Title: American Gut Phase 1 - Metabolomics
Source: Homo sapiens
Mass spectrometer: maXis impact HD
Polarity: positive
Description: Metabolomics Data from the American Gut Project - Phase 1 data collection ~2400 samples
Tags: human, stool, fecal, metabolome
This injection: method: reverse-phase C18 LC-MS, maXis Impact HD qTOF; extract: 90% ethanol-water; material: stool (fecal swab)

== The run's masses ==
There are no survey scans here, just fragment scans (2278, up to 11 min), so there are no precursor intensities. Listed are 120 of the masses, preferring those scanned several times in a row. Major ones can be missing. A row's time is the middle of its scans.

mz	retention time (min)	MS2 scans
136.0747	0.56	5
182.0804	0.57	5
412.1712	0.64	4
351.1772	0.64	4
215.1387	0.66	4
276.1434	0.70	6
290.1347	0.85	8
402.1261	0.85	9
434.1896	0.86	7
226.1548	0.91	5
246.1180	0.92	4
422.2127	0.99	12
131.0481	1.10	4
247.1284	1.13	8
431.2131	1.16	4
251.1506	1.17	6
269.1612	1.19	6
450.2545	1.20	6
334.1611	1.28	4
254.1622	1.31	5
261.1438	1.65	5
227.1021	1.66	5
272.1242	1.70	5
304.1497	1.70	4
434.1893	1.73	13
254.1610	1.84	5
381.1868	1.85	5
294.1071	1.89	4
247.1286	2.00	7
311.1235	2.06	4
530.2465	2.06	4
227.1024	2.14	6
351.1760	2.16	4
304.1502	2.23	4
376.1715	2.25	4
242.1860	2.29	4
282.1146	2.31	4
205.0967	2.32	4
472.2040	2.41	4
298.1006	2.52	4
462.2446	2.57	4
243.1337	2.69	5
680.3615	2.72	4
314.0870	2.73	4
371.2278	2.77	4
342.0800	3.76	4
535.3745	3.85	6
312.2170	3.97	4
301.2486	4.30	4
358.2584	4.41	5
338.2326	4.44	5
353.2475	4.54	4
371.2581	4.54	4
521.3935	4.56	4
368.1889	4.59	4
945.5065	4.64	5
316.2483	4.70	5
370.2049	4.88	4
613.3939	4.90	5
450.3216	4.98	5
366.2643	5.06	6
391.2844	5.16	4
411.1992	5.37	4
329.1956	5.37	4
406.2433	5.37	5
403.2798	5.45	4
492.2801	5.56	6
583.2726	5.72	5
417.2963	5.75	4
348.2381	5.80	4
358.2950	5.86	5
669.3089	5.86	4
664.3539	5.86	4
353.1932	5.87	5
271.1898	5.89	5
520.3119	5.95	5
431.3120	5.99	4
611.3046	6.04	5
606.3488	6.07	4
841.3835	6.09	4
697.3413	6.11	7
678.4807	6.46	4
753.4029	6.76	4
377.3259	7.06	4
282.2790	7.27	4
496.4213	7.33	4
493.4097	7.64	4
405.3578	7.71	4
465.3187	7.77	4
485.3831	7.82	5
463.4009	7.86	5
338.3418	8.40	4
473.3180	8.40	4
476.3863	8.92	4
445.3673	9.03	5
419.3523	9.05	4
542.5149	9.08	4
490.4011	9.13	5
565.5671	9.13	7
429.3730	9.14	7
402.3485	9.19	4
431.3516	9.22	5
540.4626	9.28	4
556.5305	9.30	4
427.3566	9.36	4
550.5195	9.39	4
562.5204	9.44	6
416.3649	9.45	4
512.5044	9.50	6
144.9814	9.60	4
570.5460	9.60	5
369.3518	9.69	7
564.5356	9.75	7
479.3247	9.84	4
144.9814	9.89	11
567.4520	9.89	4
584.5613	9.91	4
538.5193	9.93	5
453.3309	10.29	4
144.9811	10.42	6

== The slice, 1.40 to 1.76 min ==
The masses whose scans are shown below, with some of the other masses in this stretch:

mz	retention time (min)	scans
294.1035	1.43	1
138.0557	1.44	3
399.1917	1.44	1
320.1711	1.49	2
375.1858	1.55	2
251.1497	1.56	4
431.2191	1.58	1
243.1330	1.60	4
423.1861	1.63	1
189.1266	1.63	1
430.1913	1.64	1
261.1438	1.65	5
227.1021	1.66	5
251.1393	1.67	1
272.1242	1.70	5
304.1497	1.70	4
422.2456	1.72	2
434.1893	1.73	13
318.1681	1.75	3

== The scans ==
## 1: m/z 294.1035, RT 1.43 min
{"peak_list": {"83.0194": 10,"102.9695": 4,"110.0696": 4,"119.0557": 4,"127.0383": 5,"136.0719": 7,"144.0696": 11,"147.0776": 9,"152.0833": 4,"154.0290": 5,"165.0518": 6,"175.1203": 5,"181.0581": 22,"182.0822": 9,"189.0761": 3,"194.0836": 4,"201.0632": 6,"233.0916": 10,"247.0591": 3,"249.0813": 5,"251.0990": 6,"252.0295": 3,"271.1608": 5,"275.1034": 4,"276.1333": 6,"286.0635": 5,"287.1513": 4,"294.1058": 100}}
Mass differences fit CH3NO to 249.0813.

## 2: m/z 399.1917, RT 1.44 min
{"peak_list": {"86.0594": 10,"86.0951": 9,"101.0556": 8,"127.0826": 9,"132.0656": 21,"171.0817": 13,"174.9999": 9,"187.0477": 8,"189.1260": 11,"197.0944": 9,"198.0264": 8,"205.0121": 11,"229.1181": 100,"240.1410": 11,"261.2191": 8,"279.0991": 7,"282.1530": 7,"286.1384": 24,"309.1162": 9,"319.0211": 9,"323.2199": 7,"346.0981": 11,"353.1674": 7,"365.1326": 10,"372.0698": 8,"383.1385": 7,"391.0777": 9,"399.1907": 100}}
Best ion formula, uncertain: C22H27N2O5+. (p = 0.59).
Peaks:
  399.1907: precursor
  279.0991: C18H15O3+
  229.1181: C10H17N2O4+
  197.0944: C14H13O+
  189.1260: C13H17O+
  132.0656: C5H10NO3+
  86.0951: C5H12N+
  86.0594: C4H8NO+

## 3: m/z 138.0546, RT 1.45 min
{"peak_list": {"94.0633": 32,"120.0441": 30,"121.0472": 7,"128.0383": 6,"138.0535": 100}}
Composition C7H8NO2+; not identified further.

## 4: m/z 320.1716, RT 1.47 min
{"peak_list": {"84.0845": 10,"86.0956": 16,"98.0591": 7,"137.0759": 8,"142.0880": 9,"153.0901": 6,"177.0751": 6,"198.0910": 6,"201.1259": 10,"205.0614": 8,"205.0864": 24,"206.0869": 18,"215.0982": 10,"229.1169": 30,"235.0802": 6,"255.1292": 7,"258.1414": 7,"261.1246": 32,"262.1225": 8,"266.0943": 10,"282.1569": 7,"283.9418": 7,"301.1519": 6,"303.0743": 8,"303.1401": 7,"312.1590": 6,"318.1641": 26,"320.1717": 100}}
Fragments with one fitting formula: 86.0956 C5H12N+.

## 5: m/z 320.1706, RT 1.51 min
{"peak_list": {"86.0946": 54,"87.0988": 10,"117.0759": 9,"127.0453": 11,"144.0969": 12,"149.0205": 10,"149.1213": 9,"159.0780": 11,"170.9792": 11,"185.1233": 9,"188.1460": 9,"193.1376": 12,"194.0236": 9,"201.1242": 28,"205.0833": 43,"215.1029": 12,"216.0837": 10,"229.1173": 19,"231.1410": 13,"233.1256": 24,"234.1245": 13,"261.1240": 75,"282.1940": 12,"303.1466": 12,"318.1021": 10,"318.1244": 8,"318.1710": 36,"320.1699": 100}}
Unassigned.

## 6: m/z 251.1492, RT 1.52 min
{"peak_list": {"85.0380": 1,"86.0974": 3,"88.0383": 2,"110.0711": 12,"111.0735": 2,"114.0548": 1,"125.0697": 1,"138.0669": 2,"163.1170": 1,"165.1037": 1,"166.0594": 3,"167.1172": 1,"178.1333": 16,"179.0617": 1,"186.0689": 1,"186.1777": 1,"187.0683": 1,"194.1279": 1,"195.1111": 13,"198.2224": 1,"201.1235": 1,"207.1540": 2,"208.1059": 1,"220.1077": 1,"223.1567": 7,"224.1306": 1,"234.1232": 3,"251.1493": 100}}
Likely formula C12H18N4O2 ([M+H]+, ion C12H19N4O2+). (p = 0.80).
Peaks:
  251.1493: precursor
  234.1232: C12H16N3O2+
  220.1077: C11H14N3O2+
  208.1059: C10H14N3O2+
  195.1111: C10H15N2O2+
  194.1279: C10H16N3O+
  178.1333: C10H16N3+
  167.1172: C9H15N2O+
  166.0594: C7H8N3O2+
  138.0669: C8H10O2+•
  125.0697: C6H9N2O+
  114.0548: C5H8NO2+
  110.0711: C5H8N3+
  88.0383: C3H6NO2+
Candidates for C12H18N4O2 [M+H]+, with the chance of each:
  Cyclo(histidyl-leucyl), CC(C)CC1NC(=O)C(Cc2cnc[nH]2)NC1=O: 37%
  not listed: 63%

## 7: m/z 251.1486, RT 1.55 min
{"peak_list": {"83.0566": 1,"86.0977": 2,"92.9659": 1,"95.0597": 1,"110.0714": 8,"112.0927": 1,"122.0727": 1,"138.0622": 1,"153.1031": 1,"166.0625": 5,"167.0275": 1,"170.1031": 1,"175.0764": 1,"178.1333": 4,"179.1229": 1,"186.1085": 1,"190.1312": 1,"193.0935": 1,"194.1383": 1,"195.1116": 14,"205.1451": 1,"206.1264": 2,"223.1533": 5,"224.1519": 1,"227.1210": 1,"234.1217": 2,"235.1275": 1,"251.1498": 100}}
Likely formula C12H18N4O2 ([M+H]+, ion C12H19N4O2+). (p = 0.80). Likely class: Carboxylic acids and derivatives. This scan alone may not settle the call.
Peaks:
  251.1498: precursor
  234.1217: C12H16N3O2+
  223.1533: C11H19N4O+
  195.1116: C10H15N2O2+
  178.1333: C10H16N3+
  110.0714: C5H8N3+
  95.0597: C5H7N2+
Candidates for C12H18N4O2 [M+H]+, with the chance of each:
  Cyclo(histidyl-leucyl), CC(C)CC1NC(=O)C(Cc2cnc[nH]2)NC1=O: 30%
  not listed: 70%

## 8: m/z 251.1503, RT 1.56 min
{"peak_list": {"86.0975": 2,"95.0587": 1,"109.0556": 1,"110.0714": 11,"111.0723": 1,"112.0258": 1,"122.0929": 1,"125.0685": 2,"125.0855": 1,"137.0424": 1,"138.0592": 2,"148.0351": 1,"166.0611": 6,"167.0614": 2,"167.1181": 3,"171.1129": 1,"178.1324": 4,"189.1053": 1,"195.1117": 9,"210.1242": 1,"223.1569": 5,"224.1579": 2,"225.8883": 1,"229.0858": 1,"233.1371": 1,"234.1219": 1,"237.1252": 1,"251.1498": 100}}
[M+H]+ of C12H18N4O2; a weak lead is Cyclo(histidyl-leucyl), CC(C)CC1NC(=O)C(Cc2cnc[nH]2)NC1=O or something close to it. This scan alone may not settle the call. (p = 0.51).
Peaks:
  251.1498: precursor
  234.1219: C12H16N3O2+
  195.1117: C10H15N2O2+
  178.1324: C10H16N3+
  171.1129: C8H15N2O2+
  166.0611: C7H8N3O2+
  110.0714: C5H8N3+
Candidates for C12H18N4O2 [M+H]+, with the chance of each:
  Cyclo(histidyl-leucyl), CC(C)CC1NC(=O)C(Cc2cnc[nH]2)NC1=O: 39%
  not listed: 61%

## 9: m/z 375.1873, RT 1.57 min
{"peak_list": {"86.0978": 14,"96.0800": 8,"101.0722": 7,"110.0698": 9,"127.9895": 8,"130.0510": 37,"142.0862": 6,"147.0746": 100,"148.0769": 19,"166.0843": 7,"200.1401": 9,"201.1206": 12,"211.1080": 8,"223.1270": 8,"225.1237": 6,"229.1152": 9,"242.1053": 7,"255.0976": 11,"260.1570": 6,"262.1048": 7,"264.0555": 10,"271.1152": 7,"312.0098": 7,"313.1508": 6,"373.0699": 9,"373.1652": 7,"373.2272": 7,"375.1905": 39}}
Fragments with one fitting formula: 142.0862 C7H12NO2+, 96.0800 C6H10N+.

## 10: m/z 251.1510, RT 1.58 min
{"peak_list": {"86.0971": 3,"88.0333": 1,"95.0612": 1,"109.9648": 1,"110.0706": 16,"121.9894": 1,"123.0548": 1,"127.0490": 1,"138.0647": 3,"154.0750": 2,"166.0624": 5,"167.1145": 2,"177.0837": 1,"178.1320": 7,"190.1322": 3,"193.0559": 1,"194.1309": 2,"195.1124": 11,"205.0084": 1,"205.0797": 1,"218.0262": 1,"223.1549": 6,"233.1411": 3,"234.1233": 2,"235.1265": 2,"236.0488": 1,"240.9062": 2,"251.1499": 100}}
[M+H]+ of C12H18N4O2; a weak lead is Cyclo(histidyl-leucyl), CC(C)CC1NC(=O)C(Cc2cnc[nH]2)NC1=O or something close to it. (p = 0.50). Likely class: Carboxylic acids and derivatives.
Peaks:
  251.1499: precursor
  234.1233: C12H16N3O2+
  223.1549: C11H19N4O+
  195.1124: C10H15N2O2+
  190.1322: C11H16N3+
  178.1320: C10H16N3+
  138.0647: C6H8N3O+
  127.0490: C5H7N2O2+
  123.0548: C6H7N2O+
  110.0706: C5H8N3+
Candidates for C12H18N4O2 [M+H]+, with the chance of each:
  Cyclo(histidyl-leucyl), CC(C)CC1NC(=O)C(Cc2cnc[nH]2)NC1=O: 43%
  not listed: 57%

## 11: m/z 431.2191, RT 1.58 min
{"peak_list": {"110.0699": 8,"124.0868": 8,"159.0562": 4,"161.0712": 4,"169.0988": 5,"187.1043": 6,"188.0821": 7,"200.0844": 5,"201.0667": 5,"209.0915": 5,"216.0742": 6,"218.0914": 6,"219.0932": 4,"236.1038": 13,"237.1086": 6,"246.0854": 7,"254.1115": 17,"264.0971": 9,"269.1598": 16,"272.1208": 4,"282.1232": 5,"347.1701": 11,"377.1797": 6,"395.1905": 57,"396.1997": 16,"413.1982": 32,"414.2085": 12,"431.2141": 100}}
Fragments with one fitting formula: 110.0699 C5H8N3+.

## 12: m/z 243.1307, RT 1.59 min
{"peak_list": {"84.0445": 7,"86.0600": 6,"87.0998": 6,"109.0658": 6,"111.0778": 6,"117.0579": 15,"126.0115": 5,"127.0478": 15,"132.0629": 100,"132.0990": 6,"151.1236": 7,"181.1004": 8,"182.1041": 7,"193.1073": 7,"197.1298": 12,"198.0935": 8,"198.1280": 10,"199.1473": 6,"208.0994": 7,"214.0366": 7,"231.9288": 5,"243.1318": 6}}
Fragments with one fitting formula: 86.0600 C4H8NO+.

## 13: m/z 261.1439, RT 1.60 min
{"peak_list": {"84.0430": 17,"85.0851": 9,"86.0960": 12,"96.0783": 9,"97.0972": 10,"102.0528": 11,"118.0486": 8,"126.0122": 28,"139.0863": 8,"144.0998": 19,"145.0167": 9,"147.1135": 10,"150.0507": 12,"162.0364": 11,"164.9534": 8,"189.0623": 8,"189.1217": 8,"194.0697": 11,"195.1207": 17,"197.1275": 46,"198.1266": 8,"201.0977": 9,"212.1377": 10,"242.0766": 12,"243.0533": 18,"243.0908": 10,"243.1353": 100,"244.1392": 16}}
Likely formula C11H20N2O5 ([M+H]+, ion C11H21N2O5+).

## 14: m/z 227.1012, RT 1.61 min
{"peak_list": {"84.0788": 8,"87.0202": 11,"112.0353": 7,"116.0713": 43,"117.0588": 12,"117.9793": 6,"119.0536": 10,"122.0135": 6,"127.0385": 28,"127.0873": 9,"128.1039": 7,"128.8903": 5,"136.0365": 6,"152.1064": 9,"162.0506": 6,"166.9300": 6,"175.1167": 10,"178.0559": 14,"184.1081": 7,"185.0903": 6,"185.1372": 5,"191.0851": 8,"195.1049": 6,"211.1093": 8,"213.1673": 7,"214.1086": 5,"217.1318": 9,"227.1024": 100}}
Best ion formula, uncertain: C10H15N2O4+. This scan alone may not settle the call.

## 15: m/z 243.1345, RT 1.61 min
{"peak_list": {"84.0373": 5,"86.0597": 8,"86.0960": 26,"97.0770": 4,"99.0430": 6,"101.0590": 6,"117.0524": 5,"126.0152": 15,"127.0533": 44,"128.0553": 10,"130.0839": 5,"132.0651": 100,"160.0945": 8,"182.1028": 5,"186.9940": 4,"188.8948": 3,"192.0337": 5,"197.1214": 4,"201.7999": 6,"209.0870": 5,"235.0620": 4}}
Elutes with scan 13, and together they fit one molecule, C11H20N2O5, as [M+H]+ there and [M+H-H2O]+ here. From this scan alone: Fragments with one fitting formula: 132.0651 C5H10NO3+, 86.0960 C5H12N+, 86.0597 C4H8NO+. Candidate ion formulas, none certain: C11H19N2O4+ 0.17.

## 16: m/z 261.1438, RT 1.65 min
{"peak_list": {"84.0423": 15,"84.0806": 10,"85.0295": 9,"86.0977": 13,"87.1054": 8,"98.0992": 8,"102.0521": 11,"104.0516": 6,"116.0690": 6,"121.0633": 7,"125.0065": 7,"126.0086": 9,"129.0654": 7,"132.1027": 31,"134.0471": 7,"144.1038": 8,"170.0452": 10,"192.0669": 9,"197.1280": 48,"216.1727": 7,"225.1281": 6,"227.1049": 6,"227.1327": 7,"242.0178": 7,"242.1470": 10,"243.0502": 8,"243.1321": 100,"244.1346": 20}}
Likely formula C11H20N2O5 ([M+H]+, ion C11H21N2O5+). This scan alone may not settle the call. (p = 0.91).
Peaks:
  243.1321: C11H19N2O4+
  197.1280: C10H17N2O2+
  129.0654: C5H9N2O2+
  121.0633: C8H9O+
  84.0806: C5H10N+
Candidates for C11H20N2O5 [M+H]+, with the chance of each:
  gamma-Glutamylleucine, CC(C)CC(NC(=O)CCC(N)C(=O)O)C(=O)O: 34%
  gamma-Glu-Ile, CCC(C)C(NC(=O)CCC(N)C(=O)O)C(=O)O: 22%
  2-[[(4S)-4-amino-4-carboxybutanoyl]amino]hexanoic acid, CCCCC(NC(=O)CCC(N)C(=O)O)C(=O)O: 5%
  Glu-Leu, CC(C)CC(NC(=O)C(N)CCC(=O)O)C(=O)O: 3%
  not listed: 36%

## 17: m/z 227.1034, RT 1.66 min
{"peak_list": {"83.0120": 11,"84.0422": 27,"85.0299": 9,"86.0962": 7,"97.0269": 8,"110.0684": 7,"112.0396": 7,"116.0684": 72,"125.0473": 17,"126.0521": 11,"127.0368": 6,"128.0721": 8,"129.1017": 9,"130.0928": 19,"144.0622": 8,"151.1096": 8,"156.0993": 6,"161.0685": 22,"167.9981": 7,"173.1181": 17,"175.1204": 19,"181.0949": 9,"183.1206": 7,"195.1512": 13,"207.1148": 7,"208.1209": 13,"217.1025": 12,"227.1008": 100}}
Composition C10H15N2O4+; not identified further. This scan alone may not settle the call.

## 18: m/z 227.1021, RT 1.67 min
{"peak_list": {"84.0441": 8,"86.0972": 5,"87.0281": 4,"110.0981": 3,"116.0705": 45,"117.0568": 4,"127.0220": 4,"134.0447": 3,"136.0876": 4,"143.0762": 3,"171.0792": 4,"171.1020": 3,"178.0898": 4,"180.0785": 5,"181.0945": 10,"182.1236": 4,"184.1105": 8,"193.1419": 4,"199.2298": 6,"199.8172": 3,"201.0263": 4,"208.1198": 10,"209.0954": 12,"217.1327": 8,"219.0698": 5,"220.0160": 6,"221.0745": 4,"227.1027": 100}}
Likely formula C10H14N2O4 ([M+H]+, ion C10H15N2O4+).

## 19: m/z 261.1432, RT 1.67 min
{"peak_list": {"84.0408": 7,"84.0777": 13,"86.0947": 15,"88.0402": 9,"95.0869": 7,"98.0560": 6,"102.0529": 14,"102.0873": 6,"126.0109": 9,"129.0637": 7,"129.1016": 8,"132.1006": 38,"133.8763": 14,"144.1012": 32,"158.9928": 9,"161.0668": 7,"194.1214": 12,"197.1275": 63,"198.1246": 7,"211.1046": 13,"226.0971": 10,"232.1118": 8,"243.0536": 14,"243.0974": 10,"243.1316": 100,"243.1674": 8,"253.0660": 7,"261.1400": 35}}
Best ion formula, uncertain: C11H21N2O5+. (p = 0.59).
Peaks:
  243.1316: C11H19N2O4+
  197.1275: C10H17N2O2+
  144.1012: C7H14NO2+
  132.1006: C6H14NO2+
  129.1016: C6H13N2O+
Candidates for C11H20N2O5 [M+H]+, with the chance of each:
  gamma-Glutamylleucine, CC(C)CC(NC(=O)CCC(N)C(=O)O)C(=O)O: 15%
  Glu-Leu, CC(C)CC(NC(=O)C(N)CCC(=O)O)C(=O)O: 3%
  not listed: 82%

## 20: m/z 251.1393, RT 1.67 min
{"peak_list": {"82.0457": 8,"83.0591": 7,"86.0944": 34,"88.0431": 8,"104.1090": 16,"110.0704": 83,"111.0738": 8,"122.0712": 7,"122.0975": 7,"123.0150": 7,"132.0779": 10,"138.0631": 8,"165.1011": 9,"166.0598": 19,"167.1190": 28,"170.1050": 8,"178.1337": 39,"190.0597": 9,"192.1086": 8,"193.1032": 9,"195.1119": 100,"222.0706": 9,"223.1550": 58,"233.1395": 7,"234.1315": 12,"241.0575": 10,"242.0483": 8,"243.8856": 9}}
Best ion formula, uncertain: C13H19N2O3+.

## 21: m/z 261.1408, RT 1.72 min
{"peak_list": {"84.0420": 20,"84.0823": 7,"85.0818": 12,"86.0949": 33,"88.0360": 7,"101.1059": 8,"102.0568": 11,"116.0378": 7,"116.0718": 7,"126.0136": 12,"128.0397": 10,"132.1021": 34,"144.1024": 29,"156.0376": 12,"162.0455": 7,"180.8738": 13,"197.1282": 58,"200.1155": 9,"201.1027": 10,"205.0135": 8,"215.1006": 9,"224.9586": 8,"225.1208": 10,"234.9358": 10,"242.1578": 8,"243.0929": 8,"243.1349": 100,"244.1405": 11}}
Fragments with one fitting formula: 132.1021 C6H14NO2+, 101.1059 C5H13N2+.

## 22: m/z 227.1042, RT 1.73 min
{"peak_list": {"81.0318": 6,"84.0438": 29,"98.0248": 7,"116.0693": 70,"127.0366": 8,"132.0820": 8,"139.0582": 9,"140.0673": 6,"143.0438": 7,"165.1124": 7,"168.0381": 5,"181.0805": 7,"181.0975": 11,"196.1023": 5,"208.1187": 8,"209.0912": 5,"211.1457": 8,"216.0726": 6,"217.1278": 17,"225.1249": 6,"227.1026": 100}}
Best ion formula, uncertain: C13H16NaO2+. Another ion of the same compound would help confirm this.

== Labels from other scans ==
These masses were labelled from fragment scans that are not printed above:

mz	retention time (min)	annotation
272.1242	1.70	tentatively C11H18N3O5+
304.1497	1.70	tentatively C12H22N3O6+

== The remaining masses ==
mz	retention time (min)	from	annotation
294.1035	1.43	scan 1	unassigned
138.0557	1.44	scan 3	probably C7H8NO2+
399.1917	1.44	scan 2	tentatively C22H27N2O5+
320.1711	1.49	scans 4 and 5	unassigned
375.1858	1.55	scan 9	unassigned
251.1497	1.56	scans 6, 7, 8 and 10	tentatively Cyclo(histidyl-leucyl) or an isomer, C12H18N4O2 [M+H]+
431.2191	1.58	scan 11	unassigned
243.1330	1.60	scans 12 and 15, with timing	probably [M+H-H2O]+ of the molecule that gives 261.1438 (C11H20N2O5)
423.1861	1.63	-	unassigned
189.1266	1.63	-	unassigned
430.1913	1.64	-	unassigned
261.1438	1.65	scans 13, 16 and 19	probably C11H20N2O5 [M+H]+
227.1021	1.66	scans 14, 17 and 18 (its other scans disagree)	probably C10H14N2O4 [M+H]+
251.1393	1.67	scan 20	tentatively C13H19N2O3+
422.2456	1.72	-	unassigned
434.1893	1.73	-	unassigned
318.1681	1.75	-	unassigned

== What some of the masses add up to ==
- At 1.65 min, 2 masses probably come from one molecule, C11H20N2O5: 261.1438 [M+H]+ and 243.1330 [M+H-H2O]+.